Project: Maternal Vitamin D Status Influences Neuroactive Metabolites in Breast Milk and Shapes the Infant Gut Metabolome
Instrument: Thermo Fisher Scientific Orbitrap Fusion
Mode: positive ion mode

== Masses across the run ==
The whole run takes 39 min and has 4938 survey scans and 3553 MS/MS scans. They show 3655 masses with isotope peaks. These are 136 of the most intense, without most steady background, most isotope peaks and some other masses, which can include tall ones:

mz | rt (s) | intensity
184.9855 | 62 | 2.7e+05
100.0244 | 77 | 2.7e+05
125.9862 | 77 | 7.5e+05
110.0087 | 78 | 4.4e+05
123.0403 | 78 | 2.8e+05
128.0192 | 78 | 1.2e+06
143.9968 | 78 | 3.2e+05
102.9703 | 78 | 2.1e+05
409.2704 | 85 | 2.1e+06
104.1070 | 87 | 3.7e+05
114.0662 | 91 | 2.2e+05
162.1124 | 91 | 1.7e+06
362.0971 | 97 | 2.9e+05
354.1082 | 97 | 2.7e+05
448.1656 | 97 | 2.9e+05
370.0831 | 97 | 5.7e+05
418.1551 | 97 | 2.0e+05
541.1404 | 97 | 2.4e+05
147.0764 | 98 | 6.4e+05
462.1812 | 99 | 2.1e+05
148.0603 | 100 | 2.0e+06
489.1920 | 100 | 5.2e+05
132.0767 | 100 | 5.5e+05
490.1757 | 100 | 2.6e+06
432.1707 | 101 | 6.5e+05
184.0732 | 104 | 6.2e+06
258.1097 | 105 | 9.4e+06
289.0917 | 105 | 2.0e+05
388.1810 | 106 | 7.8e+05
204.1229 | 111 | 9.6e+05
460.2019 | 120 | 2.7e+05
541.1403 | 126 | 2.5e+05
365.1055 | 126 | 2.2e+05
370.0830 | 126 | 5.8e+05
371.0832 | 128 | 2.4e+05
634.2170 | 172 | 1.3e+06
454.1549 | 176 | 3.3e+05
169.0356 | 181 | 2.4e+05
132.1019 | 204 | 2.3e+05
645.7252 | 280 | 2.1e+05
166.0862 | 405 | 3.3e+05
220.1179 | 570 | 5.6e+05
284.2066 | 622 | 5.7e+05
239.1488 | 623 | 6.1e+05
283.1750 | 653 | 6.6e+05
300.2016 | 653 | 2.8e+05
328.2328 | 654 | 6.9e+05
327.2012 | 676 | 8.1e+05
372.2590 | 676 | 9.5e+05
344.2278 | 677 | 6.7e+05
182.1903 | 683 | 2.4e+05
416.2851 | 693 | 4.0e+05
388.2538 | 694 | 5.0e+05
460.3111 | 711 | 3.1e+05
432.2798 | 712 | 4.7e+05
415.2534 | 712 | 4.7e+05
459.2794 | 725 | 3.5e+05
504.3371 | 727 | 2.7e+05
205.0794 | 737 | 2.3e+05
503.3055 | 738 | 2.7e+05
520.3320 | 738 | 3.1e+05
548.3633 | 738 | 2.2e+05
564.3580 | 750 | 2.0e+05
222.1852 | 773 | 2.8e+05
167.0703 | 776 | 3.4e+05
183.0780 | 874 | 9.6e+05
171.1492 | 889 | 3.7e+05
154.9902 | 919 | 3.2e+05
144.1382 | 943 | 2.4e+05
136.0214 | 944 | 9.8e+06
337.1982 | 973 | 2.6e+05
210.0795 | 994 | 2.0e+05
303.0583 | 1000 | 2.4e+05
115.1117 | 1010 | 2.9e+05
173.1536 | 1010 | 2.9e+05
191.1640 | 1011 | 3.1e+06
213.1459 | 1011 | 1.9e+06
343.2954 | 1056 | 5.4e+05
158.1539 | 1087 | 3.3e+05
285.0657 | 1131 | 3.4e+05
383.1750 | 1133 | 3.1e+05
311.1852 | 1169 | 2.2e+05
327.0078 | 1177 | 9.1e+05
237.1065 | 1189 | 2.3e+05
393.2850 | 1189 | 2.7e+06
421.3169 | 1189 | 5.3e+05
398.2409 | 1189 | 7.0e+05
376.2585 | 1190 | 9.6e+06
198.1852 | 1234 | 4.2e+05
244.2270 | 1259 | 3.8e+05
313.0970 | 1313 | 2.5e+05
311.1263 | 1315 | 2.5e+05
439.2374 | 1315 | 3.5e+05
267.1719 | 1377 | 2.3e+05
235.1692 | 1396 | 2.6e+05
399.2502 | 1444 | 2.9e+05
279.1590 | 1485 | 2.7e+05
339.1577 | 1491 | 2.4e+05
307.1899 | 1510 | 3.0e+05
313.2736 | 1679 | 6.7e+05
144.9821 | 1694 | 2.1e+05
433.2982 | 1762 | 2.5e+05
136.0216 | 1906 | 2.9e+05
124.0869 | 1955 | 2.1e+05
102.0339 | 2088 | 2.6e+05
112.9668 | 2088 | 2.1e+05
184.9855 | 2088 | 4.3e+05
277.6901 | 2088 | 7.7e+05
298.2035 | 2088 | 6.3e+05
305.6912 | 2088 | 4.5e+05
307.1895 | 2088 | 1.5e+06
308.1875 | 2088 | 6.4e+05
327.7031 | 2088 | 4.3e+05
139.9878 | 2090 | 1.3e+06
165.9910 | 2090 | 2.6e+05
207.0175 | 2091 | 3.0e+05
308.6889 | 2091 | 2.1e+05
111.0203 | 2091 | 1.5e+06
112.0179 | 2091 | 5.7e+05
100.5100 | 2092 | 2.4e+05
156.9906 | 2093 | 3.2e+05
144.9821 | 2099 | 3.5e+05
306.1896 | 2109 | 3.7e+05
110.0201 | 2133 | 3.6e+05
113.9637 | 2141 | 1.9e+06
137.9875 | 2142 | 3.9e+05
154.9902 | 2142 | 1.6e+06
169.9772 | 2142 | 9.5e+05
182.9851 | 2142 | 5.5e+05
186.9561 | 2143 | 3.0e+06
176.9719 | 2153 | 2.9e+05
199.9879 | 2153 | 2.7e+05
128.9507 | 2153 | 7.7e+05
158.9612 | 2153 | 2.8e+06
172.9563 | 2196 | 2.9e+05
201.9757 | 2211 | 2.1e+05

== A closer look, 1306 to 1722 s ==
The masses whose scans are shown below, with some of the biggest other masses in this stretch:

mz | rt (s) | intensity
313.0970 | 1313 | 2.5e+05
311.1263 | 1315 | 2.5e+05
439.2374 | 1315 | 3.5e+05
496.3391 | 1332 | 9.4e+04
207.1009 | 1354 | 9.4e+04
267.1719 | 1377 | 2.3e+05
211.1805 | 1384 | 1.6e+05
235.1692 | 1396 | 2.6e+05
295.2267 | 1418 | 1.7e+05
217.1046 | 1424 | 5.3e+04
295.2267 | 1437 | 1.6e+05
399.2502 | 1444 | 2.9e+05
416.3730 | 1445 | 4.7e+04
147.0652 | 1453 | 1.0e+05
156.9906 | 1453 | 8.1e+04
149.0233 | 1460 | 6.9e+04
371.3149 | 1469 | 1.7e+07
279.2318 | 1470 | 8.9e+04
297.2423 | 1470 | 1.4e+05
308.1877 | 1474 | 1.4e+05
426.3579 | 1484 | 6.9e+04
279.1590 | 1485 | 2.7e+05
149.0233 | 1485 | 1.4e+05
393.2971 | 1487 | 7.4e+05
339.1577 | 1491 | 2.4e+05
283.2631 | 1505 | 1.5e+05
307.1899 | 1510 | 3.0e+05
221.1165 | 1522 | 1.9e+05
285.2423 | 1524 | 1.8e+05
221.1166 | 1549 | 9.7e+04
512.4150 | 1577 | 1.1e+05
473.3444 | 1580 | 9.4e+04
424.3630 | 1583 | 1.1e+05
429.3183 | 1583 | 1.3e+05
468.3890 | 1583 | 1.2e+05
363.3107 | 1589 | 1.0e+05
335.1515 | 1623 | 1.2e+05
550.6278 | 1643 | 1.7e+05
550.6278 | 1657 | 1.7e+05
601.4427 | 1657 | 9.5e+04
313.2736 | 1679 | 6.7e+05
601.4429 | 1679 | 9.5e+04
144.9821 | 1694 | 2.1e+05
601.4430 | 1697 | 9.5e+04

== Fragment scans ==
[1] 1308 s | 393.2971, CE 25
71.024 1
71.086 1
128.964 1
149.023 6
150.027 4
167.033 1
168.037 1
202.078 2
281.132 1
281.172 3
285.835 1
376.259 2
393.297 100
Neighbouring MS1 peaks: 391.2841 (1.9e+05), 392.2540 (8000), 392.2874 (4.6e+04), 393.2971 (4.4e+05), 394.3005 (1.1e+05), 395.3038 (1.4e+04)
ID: The ion is C22H42NaO4+.

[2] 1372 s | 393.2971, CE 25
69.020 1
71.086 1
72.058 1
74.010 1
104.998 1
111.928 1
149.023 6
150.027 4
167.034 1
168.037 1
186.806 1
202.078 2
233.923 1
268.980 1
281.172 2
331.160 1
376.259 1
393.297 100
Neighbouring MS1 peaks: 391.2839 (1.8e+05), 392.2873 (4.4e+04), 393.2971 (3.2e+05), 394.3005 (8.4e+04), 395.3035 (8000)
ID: The ion is C22H42NaO4+. A better scan would help confirm this.

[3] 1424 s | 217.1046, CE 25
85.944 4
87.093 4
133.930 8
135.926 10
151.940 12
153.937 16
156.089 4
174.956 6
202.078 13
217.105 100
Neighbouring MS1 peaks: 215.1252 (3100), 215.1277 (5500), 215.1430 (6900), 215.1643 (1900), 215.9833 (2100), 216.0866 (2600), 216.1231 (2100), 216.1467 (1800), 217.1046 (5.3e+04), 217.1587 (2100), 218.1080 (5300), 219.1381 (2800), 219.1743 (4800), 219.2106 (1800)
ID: Reads as inorganic or metal-containing ion.

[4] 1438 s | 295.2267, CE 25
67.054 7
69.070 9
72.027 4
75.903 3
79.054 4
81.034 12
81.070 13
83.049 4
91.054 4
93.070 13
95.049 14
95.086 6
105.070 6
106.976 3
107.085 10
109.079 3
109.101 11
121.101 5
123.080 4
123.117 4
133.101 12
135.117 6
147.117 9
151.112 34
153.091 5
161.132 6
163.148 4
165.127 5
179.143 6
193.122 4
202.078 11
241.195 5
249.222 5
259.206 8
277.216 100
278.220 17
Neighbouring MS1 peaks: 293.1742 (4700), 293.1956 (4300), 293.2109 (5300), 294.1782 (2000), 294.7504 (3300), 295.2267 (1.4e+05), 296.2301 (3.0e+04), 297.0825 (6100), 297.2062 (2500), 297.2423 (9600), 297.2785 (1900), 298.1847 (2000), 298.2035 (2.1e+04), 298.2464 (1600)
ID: Tentatively the lipid FA 18:3;O (C18H30O3, [M+H]+).
Assigned peaks: 67.054: C5H7+; 69.070: C5H9+; 81.034: C5H5O+; 81.070: C6H9+; 83.049: C5H7O+; 91.054: C7H7+; 93.070: C7H9+; 95.049: C6H7O+; 95.086: C7H11+; 105.070: C8H9+; 107.085: C8H11+; 109.101: C8H13+; 121.101: C9H13+; 133.101: C10H13+; 135.117: C10H15+; 147.117: C11H15+; 151.112: C10H15O+; 153.091: C9H13O2+; 161.132: C12H17+; 163.148: C12H19+; 165.127: C11H17O+; 179.143: C12H19O+; 241.195: C18H25+; 249.222: C17H29O+; 259.206: C18H27O+; 277.216: C18H29O2+

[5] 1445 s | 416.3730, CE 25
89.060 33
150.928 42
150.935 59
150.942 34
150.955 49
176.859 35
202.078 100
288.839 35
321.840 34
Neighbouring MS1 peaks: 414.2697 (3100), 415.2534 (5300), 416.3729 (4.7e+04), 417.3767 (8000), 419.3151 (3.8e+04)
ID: Ion formula probably C24H50NO4+. Some main peaks are unassigned, so the spectrum may be mixed.

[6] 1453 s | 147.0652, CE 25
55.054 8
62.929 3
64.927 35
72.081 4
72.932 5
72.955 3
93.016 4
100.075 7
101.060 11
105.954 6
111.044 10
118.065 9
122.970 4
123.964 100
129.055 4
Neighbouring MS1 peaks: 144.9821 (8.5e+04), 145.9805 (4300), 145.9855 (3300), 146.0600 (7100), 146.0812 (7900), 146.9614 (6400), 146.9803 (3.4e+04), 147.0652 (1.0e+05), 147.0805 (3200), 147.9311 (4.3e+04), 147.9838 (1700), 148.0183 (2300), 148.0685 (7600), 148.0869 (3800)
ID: The ion is C6H11O4+. Some main peaks are unassigned, so the spectrum may be mixed.

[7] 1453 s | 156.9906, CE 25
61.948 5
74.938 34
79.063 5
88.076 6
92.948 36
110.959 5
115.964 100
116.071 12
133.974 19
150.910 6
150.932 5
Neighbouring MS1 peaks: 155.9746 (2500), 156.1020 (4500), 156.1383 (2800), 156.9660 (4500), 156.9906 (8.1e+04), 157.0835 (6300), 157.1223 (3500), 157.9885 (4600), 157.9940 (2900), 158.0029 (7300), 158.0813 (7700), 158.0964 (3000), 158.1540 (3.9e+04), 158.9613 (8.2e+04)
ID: Reads as inorganic or metal-containing ion.

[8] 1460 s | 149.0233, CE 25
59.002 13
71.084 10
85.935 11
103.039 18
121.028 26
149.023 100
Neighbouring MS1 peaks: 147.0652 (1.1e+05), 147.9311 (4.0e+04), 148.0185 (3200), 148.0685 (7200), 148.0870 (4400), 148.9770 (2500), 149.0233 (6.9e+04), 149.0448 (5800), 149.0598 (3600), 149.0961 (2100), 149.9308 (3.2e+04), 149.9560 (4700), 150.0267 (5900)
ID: Ion formula probably C8H5O3+. May be an in-source fragment.

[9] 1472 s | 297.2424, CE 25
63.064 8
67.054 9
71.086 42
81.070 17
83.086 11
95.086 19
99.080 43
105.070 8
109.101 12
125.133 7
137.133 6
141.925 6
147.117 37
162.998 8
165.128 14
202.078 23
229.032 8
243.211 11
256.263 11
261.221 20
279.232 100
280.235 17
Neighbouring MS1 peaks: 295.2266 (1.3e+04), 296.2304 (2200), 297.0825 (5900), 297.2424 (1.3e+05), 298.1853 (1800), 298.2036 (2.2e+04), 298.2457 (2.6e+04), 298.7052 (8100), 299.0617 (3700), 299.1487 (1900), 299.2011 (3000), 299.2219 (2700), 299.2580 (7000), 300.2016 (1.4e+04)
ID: Tentatively the lipid FA 18:2;O (C18H32O3, [M+H]+).
Assigned peaks: 67.054: C5H7+; 71.086: C5H11+; 81.070: C6H9+; 83.086: C6H11+; 95.086: C7H11+; 99.080: C6H11O+; 105.070: C8H9+; 109.101: C8H13+; 125.133: C9H17+; 137.133: C10H17+; 147.117: C11H15+; 165.128: C11H17O+; 243.211: C18H27+; 261.221: C18H29O+; 279.232: C18H31O2+

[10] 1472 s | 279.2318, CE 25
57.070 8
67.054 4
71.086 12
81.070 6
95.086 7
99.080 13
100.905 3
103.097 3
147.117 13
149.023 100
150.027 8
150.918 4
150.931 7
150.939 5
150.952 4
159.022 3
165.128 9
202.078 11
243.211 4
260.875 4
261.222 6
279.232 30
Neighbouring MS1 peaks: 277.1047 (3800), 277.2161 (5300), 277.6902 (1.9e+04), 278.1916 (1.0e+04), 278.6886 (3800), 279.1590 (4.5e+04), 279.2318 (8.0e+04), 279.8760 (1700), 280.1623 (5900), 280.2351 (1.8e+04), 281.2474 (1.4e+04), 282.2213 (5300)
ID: Elutes with scan 9, which has this ion among its fragments, so it may be a piece formed before the scan. From this scan alone: The ion is C18H31O2+. A better scan would help confirm this. Some main peaks are unassigned, so the spectrum may be mixed.

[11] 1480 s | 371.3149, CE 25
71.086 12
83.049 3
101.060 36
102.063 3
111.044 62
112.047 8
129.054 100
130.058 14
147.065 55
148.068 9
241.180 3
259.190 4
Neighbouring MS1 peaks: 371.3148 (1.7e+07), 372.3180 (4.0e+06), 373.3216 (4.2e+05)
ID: C22H42O4, seen as [M+H]+. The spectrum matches Di(2-ethylhexyl) adipate, CCC(CCCC)COC(=O)CCCCC(=O)OCC(CC)CCCC (MSI level 2).
Assigned peaks: 71.086: C5H11+; 83.049: C5H7O+; 101.060: C5H9O2+; 111.044: C6H7O2+; 129.054: C6H9O3+; 147.065: C6H11O4+; 241.180: C14H25O3+ (piece *C(=O)CCCCC(=O)OCC(CC)CCCC); 259.190: C14H27O4+ (piece *OC(=O)CCCCC(=O)OCC(CC)CCCC)

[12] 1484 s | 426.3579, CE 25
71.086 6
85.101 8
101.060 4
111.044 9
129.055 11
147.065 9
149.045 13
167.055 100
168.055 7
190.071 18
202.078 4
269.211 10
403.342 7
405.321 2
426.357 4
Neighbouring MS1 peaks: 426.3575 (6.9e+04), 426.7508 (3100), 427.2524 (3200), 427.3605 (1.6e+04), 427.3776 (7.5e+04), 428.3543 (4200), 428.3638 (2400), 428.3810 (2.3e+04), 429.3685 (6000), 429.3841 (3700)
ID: Reads as siloxane background ion.

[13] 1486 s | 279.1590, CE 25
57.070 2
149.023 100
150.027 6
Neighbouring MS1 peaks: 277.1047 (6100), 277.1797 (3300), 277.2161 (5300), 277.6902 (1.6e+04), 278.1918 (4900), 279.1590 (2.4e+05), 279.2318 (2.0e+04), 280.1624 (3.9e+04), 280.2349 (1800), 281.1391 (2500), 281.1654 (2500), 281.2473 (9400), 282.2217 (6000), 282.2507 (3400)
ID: Tentatively Dibutyl phthalate, CCCCOC(=O)c1ccccc1C(=O)OCCCC or a related isomer (C16H22O4, [M+H]+). Class: Benzene and substituted derivatives.
Assigned peaks: 149.023: C8H5O3+
Structure candidates for C16H22O4 [M+H]+, most likely first: Dibutyl phthalate, CCCCOC(=O)c1ccccc1C(=O)OCCCC: 41%; Butyl isobutyl phthalate, CCCCOC(=O)c1ccccc1C(=O)OCC(C)C: 8%; Octyl hydrogen phthalate, CCCCCCCCOC(=O)c1ccccc1C(=O)O: 8%; Diisobutyl phthalate, CC(C)COC(=O)c1ccccc1C(=O)OCC(C)C: 3%; other: 40%

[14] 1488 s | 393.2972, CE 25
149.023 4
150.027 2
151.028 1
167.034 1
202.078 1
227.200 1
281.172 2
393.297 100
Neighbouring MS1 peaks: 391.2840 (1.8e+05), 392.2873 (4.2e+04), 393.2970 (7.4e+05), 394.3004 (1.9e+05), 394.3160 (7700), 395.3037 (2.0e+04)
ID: The ion is C22H42NaO4+.

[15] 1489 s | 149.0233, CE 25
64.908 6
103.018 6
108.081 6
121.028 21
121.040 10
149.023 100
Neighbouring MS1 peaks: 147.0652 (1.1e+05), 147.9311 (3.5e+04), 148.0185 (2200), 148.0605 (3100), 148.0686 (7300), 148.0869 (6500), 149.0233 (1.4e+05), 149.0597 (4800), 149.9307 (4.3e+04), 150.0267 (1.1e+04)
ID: The ion is C8H5O3+. May be an in-source fragment.
Assigned peaks: 121.028: C7H5O2+; 149.023: C8H5O3+ (precursor)

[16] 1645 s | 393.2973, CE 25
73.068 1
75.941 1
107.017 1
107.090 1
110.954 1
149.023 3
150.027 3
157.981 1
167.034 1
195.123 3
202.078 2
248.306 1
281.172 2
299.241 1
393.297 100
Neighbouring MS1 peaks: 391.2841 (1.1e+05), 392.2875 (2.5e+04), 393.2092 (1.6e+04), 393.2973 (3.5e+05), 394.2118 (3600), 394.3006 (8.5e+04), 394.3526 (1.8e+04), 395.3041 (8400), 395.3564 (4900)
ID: Ion formula probably C22H42NaO4+.

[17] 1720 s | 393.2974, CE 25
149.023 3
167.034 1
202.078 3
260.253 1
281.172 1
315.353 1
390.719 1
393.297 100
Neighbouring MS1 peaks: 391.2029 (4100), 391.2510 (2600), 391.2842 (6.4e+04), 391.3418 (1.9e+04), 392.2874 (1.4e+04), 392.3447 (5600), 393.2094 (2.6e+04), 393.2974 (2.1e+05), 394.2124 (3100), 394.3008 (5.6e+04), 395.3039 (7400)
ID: The ion is C22H42NaO4+. A better scan would help confirm this.

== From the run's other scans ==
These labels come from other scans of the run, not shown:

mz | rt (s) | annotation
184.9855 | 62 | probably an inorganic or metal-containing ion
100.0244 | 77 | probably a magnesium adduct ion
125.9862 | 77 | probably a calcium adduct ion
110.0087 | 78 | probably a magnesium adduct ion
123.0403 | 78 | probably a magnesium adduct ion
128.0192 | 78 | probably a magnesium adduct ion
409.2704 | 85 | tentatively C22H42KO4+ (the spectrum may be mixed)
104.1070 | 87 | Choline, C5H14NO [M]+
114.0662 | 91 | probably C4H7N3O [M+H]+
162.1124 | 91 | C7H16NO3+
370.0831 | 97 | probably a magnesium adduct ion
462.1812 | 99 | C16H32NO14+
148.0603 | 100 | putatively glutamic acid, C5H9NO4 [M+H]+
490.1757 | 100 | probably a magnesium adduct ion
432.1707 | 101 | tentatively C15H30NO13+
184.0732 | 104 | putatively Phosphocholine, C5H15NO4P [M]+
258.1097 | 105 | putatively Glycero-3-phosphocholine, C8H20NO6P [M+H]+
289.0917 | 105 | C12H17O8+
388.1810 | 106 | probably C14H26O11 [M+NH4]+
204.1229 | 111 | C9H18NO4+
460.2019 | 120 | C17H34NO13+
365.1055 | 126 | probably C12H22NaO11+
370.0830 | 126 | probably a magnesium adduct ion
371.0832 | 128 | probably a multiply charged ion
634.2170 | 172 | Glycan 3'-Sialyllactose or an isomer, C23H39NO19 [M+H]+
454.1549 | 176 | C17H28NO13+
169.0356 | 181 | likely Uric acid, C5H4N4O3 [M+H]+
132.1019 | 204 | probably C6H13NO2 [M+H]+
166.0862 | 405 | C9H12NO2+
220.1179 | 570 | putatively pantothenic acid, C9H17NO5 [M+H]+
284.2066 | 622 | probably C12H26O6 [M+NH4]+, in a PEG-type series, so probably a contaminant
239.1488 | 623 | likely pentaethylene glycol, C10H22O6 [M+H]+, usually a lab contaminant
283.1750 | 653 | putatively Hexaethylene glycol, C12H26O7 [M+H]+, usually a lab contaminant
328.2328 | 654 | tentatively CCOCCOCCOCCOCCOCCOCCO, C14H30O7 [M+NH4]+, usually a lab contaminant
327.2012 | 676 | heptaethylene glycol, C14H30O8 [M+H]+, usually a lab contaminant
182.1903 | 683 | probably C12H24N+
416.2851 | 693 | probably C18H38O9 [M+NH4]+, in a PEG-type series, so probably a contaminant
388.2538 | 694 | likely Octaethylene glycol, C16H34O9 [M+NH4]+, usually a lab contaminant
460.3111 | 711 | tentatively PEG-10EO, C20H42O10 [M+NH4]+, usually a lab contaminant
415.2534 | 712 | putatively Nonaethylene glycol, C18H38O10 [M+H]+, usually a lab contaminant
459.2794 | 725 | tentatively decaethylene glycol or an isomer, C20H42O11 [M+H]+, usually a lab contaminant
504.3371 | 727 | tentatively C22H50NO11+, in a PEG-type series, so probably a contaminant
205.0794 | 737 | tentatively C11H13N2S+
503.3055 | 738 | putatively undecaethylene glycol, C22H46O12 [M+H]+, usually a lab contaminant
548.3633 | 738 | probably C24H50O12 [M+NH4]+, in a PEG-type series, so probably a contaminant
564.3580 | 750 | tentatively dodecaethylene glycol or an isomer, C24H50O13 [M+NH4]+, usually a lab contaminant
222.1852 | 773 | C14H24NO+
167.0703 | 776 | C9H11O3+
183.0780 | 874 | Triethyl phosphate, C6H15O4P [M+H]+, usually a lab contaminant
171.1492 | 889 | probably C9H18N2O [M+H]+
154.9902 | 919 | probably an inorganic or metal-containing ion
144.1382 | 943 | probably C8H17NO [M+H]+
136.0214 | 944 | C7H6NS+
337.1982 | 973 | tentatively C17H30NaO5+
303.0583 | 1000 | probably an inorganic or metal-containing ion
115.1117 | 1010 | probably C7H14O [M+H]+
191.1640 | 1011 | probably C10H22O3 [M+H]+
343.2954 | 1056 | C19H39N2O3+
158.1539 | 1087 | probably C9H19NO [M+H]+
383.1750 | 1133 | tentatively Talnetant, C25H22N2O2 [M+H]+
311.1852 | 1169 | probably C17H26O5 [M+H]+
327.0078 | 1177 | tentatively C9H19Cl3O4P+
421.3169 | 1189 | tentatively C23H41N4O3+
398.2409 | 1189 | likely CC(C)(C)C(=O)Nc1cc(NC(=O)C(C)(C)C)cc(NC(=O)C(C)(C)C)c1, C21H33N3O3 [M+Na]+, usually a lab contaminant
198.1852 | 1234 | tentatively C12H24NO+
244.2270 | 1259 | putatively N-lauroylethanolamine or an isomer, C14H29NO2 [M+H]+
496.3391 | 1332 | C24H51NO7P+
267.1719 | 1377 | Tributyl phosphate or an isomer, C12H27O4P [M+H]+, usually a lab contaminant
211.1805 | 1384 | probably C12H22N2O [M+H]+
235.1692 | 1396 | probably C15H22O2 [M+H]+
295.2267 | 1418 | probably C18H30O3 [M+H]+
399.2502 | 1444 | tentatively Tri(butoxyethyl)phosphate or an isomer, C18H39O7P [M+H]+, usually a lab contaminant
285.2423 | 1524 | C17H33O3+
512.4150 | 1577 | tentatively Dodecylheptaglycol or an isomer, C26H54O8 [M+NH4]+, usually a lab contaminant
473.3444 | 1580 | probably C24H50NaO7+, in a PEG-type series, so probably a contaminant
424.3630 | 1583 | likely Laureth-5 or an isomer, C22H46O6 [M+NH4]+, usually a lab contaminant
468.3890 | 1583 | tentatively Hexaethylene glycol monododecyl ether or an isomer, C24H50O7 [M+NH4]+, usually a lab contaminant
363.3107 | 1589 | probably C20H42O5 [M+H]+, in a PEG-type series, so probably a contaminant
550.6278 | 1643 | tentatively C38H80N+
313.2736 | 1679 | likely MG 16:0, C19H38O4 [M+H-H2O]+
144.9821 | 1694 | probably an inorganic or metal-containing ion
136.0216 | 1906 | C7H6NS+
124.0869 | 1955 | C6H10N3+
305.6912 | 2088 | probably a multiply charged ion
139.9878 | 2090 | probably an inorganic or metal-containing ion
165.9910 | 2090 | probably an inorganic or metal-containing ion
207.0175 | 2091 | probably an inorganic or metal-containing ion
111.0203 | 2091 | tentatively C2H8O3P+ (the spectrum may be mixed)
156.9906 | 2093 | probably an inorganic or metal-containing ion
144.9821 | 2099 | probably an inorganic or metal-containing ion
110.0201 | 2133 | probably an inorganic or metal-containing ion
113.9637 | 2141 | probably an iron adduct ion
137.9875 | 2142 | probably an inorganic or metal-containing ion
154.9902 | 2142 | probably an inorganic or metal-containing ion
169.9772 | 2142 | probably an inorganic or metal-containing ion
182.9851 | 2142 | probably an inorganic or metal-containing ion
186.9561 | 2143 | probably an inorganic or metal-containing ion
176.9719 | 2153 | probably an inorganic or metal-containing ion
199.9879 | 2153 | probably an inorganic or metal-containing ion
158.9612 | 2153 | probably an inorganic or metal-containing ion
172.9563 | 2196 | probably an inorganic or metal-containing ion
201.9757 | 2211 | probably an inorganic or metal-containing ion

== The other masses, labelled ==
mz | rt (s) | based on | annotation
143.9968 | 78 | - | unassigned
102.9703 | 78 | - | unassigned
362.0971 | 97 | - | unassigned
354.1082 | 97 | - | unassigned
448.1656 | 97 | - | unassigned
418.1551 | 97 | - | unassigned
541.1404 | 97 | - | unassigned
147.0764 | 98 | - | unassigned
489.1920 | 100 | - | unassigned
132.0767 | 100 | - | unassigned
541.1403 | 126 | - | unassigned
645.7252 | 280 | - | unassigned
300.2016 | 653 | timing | probably [M+NH4]+ of the molecule that gives 283.1750 (putatively Hexaethylene glycol), usually a lab contaminant
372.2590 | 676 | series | probably a PEG-type polymer or detergent, in a series with steps of C2H4O
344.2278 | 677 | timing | probably [M+NH4]+ of the molecule that gives 327.2012 (heptaethylene glycol), usually a lab contaminant
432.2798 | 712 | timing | probably [M+NH4]+ of the molecule that gives 415.2534 (putatively Nonaethylene glycol), usually a lab contaminant
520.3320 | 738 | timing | probably [M+NH4]+ of the molecule that gives 503.3055 (putatively undecaethylene glycol), usually a lab contaminant
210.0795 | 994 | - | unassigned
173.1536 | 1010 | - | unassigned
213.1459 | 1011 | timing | probably [M+Na]+ of the molecule that gives 191.1640 (C10H22O3)
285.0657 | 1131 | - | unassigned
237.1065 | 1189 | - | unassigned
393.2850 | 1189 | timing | probably [M+NH4]+ of the molecule that gives 398.2409 (C21H33N3O3), usually a lab contaminant
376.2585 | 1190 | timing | probably [M+H]+ of the molecule that gives 398.2409 (C21H33N3O3), usually a lab contaminant
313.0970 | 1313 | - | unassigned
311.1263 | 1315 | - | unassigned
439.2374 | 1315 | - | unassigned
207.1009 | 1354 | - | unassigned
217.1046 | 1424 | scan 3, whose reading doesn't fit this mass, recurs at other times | unassigned (perhaps background, or a peak's tail)
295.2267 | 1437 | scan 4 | tentatively FA 18:3;O, C18H30O3 [M+H]+
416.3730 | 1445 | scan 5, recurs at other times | tentatively C24H50NO4+ (the spectrum may be mixed) (perhaps background, or a peak's tail)
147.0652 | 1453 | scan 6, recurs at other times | probably C6H11O4+ (the spectrum may be mixed) (perhaps background, or a peak's tail)
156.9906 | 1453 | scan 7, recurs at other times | probably an inorganic or metal-containing ion (perhaps background, or a peak's tail)
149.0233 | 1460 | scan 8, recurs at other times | tentatively C8H5O3+ (perhaps background, or a peak's tail)
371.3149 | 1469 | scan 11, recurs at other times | putatively Di(2-ethylhexyl) adipate, C22H42O4 [M+H]+, usually a lab contaminant (perhaps background, or a peak's tail)
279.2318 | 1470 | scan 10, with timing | C18H31O2+, probably an in-source fragment of the molecule that gives 297.2423 (tentatively FA 18:2;O)
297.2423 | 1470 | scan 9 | tentatively FA 18:2;O, C18H32O3 [M+H]+
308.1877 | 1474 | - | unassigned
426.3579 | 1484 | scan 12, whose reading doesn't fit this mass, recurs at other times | unassigned (perhaps background, or a peak's tail)
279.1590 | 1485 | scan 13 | tentatively Dibutyl phthalate or an isomer, C16H22O4 [M+H]+, usually a lab contaminant
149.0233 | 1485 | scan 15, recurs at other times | C8H5O3+ (perhaps background, or a peak's tail)
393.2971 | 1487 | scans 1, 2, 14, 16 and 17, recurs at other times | probably C22H42NaO4+ (perhaps background, or a peak's tail)
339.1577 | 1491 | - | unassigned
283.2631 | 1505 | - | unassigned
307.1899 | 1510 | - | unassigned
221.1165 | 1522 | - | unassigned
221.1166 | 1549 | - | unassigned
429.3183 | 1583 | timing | probably [M+Na]+ of the molecule that gives 424.3630 (likely Laureth-5 or an isomer), usually a lab contaminant
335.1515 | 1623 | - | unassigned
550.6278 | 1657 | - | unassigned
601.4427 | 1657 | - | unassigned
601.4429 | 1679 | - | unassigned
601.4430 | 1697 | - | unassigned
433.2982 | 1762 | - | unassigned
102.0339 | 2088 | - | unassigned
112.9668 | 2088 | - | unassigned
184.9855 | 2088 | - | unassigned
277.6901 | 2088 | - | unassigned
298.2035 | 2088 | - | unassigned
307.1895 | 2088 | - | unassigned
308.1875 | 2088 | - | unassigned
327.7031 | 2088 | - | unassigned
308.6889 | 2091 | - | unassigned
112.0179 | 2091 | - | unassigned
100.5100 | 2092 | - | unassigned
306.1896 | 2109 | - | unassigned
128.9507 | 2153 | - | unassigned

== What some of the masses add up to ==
- At 653 s, 2 masses probably come from one molecule, putatively Hexaethylene glycol (C12H26O7), usually a lab contaminant: 283.1750 [M+H]+ and 300.2016 [M+NH4]+.
- At 676 s, 2 masses probably come from one molecule, heptaethylene glycol (C14H30O8), usually a lab contaminant: 327.2012 [M+H]+ and 344.2278 [M+NH4]+.
- At 712 s, 2 masses probably come from one molecule, putatively Nonaethylene glycol (C18H38O10), usually a lab contaminant: 415.2534 [M+H]+ and 432.2798 [M+NH4]+.
- At 738 s, 2 masses probably come from one molecule, putatively undecaethylene glycol (C22H46O12), usually a lab contaminant: 503.3055 [M+H]+ and 520.3320 [M+NH4]+.
- At 1011 s, 2 masses probably come from one molecule, C10H22O3: 191.1640 [M+H]+ and 213.1459 [M+Na]+.
- At 1189 s, 3 masses probably come from one molecule, likely CC(C)(C)C(=O)Nc1cc(NC(=O)C(C)(C)C)cc(NC(=O)C(C)(C)C)c1 (C21H33N3O3), usually a lab contaminant: 398.2409 [M+Na]+, 376.2585 [M+H]+ and 393.2850 [M+NH4]+.
- At 1470 s, 2 masses probably come from one molecule, tentatively FA 18:2;O (C18H32O3): 297.2423 [M+H]+ and 279.2318 fragment.
- At 1583 s, 2 masses probably come from one molecule, likely Laureth-5 or an isomer (C22H46O6), usually a lab contaminant: 424.3630 [M+NH4]+ and 429.3183 [M+Na]+.